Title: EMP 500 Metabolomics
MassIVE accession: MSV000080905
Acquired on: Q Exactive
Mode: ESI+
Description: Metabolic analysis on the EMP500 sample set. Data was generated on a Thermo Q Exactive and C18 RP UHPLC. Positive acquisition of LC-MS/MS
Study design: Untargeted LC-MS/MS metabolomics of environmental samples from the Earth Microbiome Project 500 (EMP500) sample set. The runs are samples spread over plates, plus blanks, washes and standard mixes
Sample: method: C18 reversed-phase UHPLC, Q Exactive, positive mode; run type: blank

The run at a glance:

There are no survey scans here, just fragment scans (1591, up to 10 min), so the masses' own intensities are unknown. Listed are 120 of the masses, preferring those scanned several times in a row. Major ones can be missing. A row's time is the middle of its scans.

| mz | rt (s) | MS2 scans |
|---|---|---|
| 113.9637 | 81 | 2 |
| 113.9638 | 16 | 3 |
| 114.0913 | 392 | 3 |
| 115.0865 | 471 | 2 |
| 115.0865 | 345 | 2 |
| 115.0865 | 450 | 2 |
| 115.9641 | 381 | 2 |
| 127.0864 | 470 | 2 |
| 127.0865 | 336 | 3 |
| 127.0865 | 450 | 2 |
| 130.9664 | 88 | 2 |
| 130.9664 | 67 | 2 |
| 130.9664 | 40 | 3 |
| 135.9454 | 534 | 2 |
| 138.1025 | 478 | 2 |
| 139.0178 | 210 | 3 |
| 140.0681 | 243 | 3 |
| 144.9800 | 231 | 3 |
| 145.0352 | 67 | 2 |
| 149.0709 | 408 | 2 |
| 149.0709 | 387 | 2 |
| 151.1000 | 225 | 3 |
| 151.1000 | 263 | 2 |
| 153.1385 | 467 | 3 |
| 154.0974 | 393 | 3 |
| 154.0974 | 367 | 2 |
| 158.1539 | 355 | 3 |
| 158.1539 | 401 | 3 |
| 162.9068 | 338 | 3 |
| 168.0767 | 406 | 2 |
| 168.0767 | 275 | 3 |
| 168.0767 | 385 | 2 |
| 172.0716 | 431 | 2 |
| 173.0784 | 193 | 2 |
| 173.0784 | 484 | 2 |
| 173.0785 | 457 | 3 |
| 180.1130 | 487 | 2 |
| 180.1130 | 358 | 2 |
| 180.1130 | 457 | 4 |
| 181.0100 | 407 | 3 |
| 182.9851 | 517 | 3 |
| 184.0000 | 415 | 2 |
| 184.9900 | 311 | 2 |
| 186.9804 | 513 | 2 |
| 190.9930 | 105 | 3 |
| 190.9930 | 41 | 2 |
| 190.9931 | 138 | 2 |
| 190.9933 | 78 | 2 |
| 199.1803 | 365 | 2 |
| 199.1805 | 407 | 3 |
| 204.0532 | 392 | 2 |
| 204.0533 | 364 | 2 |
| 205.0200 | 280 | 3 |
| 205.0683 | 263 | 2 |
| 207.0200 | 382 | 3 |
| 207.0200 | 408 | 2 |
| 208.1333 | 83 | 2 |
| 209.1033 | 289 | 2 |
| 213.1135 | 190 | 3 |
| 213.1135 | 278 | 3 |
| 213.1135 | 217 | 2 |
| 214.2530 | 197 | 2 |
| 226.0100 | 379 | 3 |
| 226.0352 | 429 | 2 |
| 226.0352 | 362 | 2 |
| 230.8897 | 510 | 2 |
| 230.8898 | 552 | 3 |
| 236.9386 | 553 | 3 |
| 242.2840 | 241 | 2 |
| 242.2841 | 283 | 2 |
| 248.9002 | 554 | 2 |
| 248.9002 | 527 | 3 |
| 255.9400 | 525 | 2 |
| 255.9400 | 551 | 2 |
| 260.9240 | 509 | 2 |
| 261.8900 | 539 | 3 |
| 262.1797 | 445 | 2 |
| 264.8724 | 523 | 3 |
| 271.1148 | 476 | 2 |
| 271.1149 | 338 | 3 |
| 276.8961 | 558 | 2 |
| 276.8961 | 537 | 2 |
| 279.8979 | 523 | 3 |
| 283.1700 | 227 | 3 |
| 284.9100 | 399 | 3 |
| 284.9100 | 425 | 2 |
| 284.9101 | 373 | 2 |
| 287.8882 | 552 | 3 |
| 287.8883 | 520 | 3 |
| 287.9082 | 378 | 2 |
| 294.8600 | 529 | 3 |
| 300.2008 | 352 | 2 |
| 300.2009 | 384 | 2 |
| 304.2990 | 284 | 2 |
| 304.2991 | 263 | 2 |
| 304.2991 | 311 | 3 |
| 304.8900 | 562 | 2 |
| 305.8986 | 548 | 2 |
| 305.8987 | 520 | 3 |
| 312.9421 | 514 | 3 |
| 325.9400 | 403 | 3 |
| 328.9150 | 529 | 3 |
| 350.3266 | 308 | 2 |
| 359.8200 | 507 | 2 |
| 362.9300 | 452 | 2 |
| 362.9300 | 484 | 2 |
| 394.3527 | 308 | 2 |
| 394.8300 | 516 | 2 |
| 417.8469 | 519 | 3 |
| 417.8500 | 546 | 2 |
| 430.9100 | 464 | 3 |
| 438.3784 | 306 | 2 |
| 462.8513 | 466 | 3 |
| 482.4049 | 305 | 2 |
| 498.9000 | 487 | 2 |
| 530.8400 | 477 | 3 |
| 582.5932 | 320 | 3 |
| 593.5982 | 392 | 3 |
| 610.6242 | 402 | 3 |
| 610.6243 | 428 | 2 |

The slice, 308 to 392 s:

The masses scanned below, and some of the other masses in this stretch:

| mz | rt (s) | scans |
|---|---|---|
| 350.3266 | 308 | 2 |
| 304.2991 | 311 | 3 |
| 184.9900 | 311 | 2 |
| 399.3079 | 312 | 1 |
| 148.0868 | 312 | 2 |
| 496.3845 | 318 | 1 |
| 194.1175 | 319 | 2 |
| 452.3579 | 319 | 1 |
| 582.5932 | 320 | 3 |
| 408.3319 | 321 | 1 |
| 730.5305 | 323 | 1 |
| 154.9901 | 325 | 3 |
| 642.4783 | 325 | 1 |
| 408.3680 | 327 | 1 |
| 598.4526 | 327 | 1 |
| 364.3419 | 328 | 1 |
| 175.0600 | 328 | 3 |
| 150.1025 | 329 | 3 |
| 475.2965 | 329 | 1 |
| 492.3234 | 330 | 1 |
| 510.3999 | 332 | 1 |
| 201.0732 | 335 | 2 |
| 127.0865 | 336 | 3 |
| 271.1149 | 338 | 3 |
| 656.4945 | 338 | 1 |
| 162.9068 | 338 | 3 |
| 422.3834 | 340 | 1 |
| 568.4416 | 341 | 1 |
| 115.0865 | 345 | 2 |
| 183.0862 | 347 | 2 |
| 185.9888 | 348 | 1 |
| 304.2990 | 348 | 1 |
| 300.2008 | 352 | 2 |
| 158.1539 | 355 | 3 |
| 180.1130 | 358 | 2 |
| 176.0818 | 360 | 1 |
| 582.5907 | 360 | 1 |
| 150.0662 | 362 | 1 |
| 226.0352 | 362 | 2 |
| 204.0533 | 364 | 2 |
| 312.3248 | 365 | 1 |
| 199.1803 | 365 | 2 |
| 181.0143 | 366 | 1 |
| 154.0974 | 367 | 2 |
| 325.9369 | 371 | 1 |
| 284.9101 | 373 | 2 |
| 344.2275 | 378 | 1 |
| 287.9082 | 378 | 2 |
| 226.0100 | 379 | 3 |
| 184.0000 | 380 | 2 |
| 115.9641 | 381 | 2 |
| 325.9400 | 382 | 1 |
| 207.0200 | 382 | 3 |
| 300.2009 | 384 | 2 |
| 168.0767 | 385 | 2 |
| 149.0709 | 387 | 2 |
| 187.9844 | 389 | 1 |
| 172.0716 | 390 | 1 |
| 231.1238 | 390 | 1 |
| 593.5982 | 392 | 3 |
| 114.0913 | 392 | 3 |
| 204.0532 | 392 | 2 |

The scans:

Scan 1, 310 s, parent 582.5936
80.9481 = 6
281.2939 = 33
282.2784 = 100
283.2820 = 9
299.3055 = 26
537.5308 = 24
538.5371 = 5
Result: Assigned product ions: 282.2784 C18H36NO+, 281.2939 C18H37N2+. Tentatively N-[2-(hexadecanoylamino)ethyl]octadecanamide, CCCCCCCCCCCCCCCCCC(=O)NCCNC(=O)CCCCCCCCCCCCCCC or a related isomer (C36H72N2O2, [M+NH4]+). Confidence 0.52.

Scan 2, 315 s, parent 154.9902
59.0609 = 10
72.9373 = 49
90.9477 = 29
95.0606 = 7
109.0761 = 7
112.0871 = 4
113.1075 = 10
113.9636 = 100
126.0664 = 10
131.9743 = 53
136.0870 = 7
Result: Probably not a sample metabolite as such: iron adduct ion, FeC4H7N2O+. Confidence 0.94.

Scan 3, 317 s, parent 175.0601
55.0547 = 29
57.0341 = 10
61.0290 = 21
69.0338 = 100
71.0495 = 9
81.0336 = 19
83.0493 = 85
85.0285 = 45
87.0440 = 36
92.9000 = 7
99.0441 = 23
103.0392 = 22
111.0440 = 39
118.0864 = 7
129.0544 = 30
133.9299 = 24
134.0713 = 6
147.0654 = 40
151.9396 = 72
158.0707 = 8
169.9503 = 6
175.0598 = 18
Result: Assigned product ions: 83.0493 C5H7O+, 69.0338 C4H5O+. Ion C7H11O5+, likely [M+H]+ of C7H10O5; structure open. Confidence 0.73.
Candidates, with the chance of each:
  0.41 O=COC1COC2C(O)COC12 as [M+H]+
  0.06 [2-(3,4-dihydroxyoxolan-2-yl)-2-hydroxyethyl] formate, O=COCC(O)C1OCC(O)C1O as [M+H-H2O]+
  0.06 3,5,10,11-tetraoxatricyclo[6.2.1.02,6]undecan-7-ol, OC1C2COC(O2)C2OCOC12 as [M+H]+
  0.47 not listed

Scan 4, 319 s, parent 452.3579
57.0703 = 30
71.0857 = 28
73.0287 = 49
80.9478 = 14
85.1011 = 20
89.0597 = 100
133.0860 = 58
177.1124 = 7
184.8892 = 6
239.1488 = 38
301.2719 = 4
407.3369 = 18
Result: Assigned ions: 133.0860 C6H13O3+, 89.0597 C4H9O2+, 73.0287 C3H5O2+. Ion C23H50NO7+, likely [M+NH4]+ of C23H46O7; structure open. Confidence 0.87. Likely class: Carboxylic acids and derivatives.
Candidates for C23H46O7 [M+NH4]+, with the chance of each:
  0.09 CCCCCCCCCCCCOCCOCCOCCOCCOCCOC=O (in silico)
  0.07 C=CCCCCCCCCCOCCOCCOCCOCCOCCOCCO
  0.84 not listed

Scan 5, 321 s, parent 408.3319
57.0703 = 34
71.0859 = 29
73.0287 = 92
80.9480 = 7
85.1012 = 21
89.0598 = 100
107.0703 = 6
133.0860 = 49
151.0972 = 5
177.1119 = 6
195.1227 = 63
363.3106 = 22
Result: Fragment formulas: 195.1227 C8H19O5+, 73.0287 C3H5O2+. Likely 2-[2-[2-(2-dodecoxyethoxy)ethoxy]ethoxy]ethyl formate, CCCCCCCCCCCCOCCOCCOCCOCCOC=O or a close isomer (C21H42O6, [M+NH4]+). Confidence 0.70. Likely class: Carboxylic acids and derivatives.

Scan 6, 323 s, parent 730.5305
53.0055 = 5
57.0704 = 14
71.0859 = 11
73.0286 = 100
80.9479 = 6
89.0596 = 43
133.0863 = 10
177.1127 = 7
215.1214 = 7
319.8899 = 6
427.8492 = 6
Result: Best ion formula, uncertain: C36H76NO13+. The call may need more than this one scan. Confidence 0.54.

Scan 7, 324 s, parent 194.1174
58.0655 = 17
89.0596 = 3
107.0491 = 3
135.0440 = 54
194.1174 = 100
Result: Peaks explained: 135.0440 C8H7O2+, 107.0491 C7H7O+, 58.0655 C3H8N+. Ion C11H16NO2+, likely [M]+ of C11H16NO2; structure open. Confidence 0.88.
Candidates for C11H16NO2 [M]+, with the chance of each:
  0.57 (4-carboxyphenyl)methyl-trimethylazanium, C[N+](C)(C)Cc1ccc(C(=O)O)cc1
  0.06 (3-carboxyphenyl)methyl-trimethylazanium, C[N+](C)(C)Cc1cccc(C(=O)O)c1
  0.37 not listed

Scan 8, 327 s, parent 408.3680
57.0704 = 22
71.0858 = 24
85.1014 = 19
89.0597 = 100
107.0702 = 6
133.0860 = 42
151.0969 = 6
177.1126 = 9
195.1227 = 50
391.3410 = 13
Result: Fragment formulas: 195.1227 C8H19O5+, 85.1014 C6H13+, 71.0858 C5H11+, 57.0704 C4H9+. Tentatively 2-[2-[2-(2-tetradecoxyethoxy)ethoxy]ethoxy]ethanol, CCCCCCCCCCCCCCOCCOCCOCCOCCO or a related isomer (C22H46O5, [M+NH4]+). Confidence 0.69. Likely class: Organooxygen compounds.

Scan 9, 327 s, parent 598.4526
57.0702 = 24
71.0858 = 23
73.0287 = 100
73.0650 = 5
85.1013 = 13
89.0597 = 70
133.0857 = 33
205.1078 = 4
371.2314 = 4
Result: Assigned ions: 133.0857 C6H13O3+, 89.0597 C4H9O2+, 73.0287 C3H5O2+. Best ion formula, uncertain: C30H64NO10+. Confidence 0.60.
Candidates for C30H60O10 [M+NH4]+, with the chance of each:
  0.16 CCCCCCCCCCCCCC(=O)OCCOCCOCCOCCOCCOCCOCCOCCO
  0.03 CCCCCCCCCCCCOCCOCCOCCOCCOCCOCCOCCOCCOC(C)=O
  0.81 not listed

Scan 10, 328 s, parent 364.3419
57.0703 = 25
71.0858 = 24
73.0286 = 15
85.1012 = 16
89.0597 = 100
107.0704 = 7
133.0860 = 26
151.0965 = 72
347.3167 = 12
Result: Fragments: 151.0965 C6H15O4+, 85.1012 C6H13+, 71.0858 C5H11+, 57.0703 C4H9+. Tentatively 2-[2-(2-tetradecoxyethoxy)ethoxy]ethanol, CCCCCCCCCCCCCCOCCOCCOCCO or a related isomer (C20H42O4, [M+NH4]+). Confidence 0.59. Likely class: Organooxygen compounds.

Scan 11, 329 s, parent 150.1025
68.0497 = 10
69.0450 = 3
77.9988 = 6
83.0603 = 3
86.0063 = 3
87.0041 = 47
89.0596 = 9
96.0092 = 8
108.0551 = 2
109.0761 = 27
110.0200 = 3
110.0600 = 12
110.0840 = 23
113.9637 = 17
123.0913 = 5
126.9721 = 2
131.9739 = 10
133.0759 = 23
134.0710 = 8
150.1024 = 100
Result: Ion formula C8H12N3+; adduct and structure open. A better scan would help confirm this.

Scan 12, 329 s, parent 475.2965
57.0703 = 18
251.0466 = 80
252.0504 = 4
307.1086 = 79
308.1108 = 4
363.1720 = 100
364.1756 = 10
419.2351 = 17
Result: Peaks explained: 419.2351 C24H36O4P+, 363.1720 C20H28O4P+, 307.1086 C16H20O4P+, 251.0466 C12H12O4P+, 57.0703 C4H9+. Ion C28H44O4P+, likely [M+H]+ of C28H43O4P; structure open. Confidence 0.90. Likely class: Organic phosphoric acids and derivatives.

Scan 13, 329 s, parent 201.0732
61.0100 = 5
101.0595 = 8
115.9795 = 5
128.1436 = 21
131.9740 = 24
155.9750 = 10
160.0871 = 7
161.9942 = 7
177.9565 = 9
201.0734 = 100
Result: Likely inorganic or metal-containing ion. A better scan would help confirm this. Confidence 0.78.

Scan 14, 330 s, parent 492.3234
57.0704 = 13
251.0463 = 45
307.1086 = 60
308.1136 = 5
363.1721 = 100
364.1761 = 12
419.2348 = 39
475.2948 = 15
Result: Comes out with scan 12, and the two masses fit one molecule, C28H43O4P, as [M+H]+ there and [M+NH4]+ here. Assigned product ions: 419.2348 C24H36O4P+, 363.1721 C20H28O4P+, 307.1086 C16H20O4P+, 251.0463 C12H12O4P+. Tentatively bis(2,4-ditert-butylphenyl) hydrogen phosphate, CC(C)(C)c1ccc(OP(=O)(O)Oc2ccc(C(C)(C)C)cc2C(C)(C)C)c(C(C)(C)C)c1 (C28H43O4P, [M+NH4]+). Confidence 0.64. Likely class: Organic phosphoric acids and derivatives.
Candidates for C28H43O4P [M+NH4]+, with the chance of each:
  0.64 bis(2,4-ditert-butylphenyl) hydrogen phosphate, CC(C)(C)c1ccc(OP(=O)(O)Oc2ccc(C(C)(C)C)cc2C(C)(C)C)c(C(C)(C)C)c1
  0.04 bis(2,6-ditert-butylphenyl) hydrogen phosphate, CC(C)(C)c1cccc(C(C)(C)C)c1OP(=O)(O)Oc1c(C(C)(C)C)cccc1C(C)(C)C
  0.03 bis(3,5-ditert-butylphenyl) hydrogen phosphate, CC(C)(C)c1cc(OP(=O)(O)Oc2cc(C(C)(C)C)cc(C(C)(C)C)c2)cc(C(C)(C)C)c1
  0.29 not listed

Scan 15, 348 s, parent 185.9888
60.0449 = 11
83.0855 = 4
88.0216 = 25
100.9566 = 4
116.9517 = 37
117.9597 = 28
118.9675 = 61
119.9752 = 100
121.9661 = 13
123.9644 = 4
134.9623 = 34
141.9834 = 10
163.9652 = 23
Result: Likely inorganic or metal-containing ion. Confidence 0.80.

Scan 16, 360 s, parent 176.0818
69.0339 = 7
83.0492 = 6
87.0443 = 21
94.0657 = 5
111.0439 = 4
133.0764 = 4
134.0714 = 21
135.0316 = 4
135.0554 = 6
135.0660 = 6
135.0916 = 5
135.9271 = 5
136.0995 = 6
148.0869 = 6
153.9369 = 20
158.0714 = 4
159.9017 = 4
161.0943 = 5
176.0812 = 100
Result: Assigned product ions: 148.0869 C8H10N3+, 134.0714 C7H8N3+, 69.0339 C4H5O+. Best ion formula, uncertain: C9H10N3O+.

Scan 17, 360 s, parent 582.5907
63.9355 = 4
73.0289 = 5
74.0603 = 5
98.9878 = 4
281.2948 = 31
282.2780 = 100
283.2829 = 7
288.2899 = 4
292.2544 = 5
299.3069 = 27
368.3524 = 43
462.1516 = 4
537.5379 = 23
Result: Ion C36H76N3O2+, likely [M+NH4]+ of C36H72N2O2; structure open. Confidence 0.73.
Candidates for C36H72N2O2 [M+NH4]+, with the chance of each:
  0.56 N-[2-(hexadecanoylamino)ethyl]octadecanamide, CCCCCCCCCCCCCCCCCC(=O)NCCNC(=O)CCCCCCCCCCCCCCC
  0.44 not listed

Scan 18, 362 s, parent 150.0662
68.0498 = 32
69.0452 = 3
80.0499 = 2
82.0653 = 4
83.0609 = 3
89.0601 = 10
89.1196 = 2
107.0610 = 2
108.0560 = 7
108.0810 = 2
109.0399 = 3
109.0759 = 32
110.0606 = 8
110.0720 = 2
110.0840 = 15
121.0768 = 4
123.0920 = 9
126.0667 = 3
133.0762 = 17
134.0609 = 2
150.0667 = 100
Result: Fragment formulas: 110.0606 C6H8NO+, 108.0560 C5H6N3+, 83.0609 C4H7N2+, 82.0653 C5H8N+, 69.0452 C3H5N2+, 68.0498 C4H6N+. Best ion formula, uncertain: C7H8N3O+.

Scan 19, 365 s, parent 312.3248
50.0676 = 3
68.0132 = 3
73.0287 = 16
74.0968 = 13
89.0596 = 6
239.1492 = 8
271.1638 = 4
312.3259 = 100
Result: Best ion formula, uncertain: C20H42NO+. A better scan would help confirm this.

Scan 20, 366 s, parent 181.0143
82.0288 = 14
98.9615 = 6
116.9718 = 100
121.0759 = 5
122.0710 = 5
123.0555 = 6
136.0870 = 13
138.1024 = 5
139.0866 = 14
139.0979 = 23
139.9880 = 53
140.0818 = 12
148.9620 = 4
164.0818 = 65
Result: Likely inorganic or metal-containing ion. A better scan would help confirm this. Confidence 0.78.

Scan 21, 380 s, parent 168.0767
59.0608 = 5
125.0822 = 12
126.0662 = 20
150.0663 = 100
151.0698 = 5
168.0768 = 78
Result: Peaks explained: 150.0663 C7H8N3O+, 126.0662 C5H8N3O+, 59.0608 C2H7N2+. Ion C7H10N3O2+, likely [M+H]+ of C7H9N3O2; structure open. Confidence 0.97.
Candidates for C7H9N3O2 [M+H]+, with the chance of each:
  0.06 N-(6-methoxypyrimidin-4-yl)acetamide, COc1cc(NC(C)=O)ncn1
  0.04 CC(=O)c1c(N)nc(C)[nH]c1=O (in silico)
  0.03 N-(2-methyl-6-oxo-1H-pyrimidin-4-yl)acetamide, CC(=O)Nc1cc(=O)[nH]c(C)n1 (in silico)
  0.87 not listed

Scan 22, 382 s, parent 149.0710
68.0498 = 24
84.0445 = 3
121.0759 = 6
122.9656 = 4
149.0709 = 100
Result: Ion formula C8H9N2O+; adduct and structure open. Confidence 0.98.

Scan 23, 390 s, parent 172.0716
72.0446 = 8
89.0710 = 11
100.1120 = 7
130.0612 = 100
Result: Peaks explained: 130.0612 C4H8N3O2+, 89.0710 C3H9N2O+. Ion C6H10N3O3+, likely [M+H]+ of C6H9N3O3; structure open. Confidence 0.91.
Candidates for C6H9N3O3 [M+H]+, with the chance of each:
  0.11 1-[2-(nitromethylidene)imidazolidin-1-yl]ethanone, CC(=O)N1CCNC1=C[N+](=O)[O-]
  0.89 not listed

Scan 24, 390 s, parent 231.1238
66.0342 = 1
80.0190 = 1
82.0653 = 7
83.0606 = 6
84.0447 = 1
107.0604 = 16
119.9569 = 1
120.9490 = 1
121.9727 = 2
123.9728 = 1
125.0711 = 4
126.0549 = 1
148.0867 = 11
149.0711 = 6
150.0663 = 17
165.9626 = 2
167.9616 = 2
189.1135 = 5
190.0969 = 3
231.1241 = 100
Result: Assigned ions: 150.0663 C7H8N3O+, 148.0867 C8H10N3+, 107.0604 C6H7N2+, 82.0653 C5H8N+. Ion C12H15N4O+, likely [M+H]+ of C12H14N4O; structure open. Confidence 0.95.
Candidates for C12H14N4O [M+H]+, with the chance of each:
  0.06 Cc1cc(-n2c(C)nc(C)cc2=O)nc(C)n1 (in silico)
  0.04 Cc1cc(N2N=C(C3CC3)CC2=O)nc(C)n1
  0.90 not listed

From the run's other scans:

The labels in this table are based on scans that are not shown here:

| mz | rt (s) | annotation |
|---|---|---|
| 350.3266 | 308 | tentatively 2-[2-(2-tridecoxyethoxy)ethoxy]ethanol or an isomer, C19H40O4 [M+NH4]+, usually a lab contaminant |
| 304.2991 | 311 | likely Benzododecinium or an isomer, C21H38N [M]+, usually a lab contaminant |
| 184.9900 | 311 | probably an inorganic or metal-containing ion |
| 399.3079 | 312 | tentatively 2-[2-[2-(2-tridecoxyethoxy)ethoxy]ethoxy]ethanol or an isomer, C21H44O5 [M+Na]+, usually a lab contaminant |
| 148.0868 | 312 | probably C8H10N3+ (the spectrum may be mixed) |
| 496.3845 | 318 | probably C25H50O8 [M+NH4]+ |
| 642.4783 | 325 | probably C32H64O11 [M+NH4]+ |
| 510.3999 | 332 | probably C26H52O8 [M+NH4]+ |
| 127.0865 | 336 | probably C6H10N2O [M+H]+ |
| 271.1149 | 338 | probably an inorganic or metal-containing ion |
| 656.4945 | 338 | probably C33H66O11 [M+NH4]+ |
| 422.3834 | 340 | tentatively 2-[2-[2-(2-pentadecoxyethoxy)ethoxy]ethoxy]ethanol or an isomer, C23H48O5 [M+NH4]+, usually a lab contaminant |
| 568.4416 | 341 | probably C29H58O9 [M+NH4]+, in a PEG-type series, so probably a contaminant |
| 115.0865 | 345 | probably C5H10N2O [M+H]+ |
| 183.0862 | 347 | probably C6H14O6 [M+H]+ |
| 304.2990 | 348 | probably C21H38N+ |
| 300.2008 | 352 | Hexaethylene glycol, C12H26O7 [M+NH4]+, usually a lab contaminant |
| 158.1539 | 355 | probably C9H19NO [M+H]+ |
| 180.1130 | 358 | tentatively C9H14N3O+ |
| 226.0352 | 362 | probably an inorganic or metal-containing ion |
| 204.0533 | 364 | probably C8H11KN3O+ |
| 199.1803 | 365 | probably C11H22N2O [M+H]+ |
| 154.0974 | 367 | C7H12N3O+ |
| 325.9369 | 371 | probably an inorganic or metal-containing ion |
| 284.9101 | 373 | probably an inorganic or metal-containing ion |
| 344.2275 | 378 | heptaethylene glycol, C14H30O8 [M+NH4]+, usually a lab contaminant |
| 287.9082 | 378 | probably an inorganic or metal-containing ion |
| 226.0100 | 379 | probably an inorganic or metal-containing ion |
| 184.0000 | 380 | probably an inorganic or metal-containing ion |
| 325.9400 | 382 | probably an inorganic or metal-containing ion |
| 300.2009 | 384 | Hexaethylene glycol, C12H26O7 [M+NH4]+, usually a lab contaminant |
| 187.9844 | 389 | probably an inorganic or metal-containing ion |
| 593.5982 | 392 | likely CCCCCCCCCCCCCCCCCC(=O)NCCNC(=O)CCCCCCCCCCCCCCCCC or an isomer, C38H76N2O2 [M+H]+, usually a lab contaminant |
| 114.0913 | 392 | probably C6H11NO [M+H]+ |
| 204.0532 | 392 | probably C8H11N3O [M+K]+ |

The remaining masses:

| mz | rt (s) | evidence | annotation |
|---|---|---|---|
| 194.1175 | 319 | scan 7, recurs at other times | probably C11H16NO2 [M]+ (perhaps background, or a peak's tail) |
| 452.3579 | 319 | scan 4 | probably C23H46O7 [M+NH4]+ |
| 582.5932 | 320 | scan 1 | tentatively N-[2-(hexadecanoylamino)ethyl]octadecanamide or an isomer, C36H72N2O2 [M+NH4]+, usually a lab contaminant |
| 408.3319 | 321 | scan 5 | likely 2-[2-[2-(2-dodecoxyethoxy)ethoxy]ethoxy]ethyl formate or an isomer, C21H42O6 [M+NH4]+, usually a lab contaminant |
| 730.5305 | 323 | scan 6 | tentatively C36H76NO13+ |
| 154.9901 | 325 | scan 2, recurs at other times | probably an iron adduct ion (perhaps background, or a peak's tail) |
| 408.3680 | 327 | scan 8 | tentatively 2-[2-[2-(2-tetradecoxyethoxy)ethoxy]ethoxy]ethanol or an isomer, C22H46O5 [M+NH4]+, usually a lab contaminant |
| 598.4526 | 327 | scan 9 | tentatively C30H64NO10+ |
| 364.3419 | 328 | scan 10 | tentatively 2-[2-(2-tetradecoxyethoxy)ethoxy]ethanol or an isomer, C20H42O4 [M+NH4]+, usually a lab contaminant |
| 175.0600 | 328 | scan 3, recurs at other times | probably C7H10O5 [M+H]+ (perhaps background, or a peak's tail) |
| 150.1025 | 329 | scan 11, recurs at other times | probably C8H12N3+ (perhaps background, or a peak's tail) |
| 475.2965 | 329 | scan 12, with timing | probably [M+H]+ of the molecule that gives 492.3234 (C28H43O4P), usually a lab contaminant |
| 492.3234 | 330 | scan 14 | tentatively bis(2,4-ditert-butylphenyl) hydrogen phosphate, C28H43O4P [M+NH4]+, usually a lab contaminant |
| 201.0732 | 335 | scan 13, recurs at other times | probably an inorganic or metal-containing ion (perhaps background, or a peak's tail) |
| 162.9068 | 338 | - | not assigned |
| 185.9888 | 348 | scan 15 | probably an inorganic or metal-containing ion |
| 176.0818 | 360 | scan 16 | tentatively C9H10N3O+ |
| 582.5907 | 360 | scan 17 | probably C36H72N2O2 [M+NH4]+ |
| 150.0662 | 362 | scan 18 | tentatively C7H8N3O+ |
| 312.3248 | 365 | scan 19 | tentatively C20H42NO+ |
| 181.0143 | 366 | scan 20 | probably an inorganic or metal-containing ion |
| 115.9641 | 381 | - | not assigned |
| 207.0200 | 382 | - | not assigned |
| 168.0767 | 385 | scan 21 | probably C7H9N3O2 [M+H]+ |
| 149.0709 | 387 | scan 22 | C8H9N2O+ |
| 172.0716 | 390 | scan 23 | probably C6H9N3O3 [M+H]+ |
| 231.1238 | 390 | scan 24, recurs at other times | probably C12H14N4O [M+H]+ (perhaps background, or a peak's tail) |

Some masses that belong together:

- At 330 s, 2 masses probably come from one molecule, tentatively bis(2,4-ditert-butylphenyl) hydrogen phosphate (C28H43O4P), usually a lab contaminant: 492.3234 [M+NH4]+ and 475.2965 [M+H]+.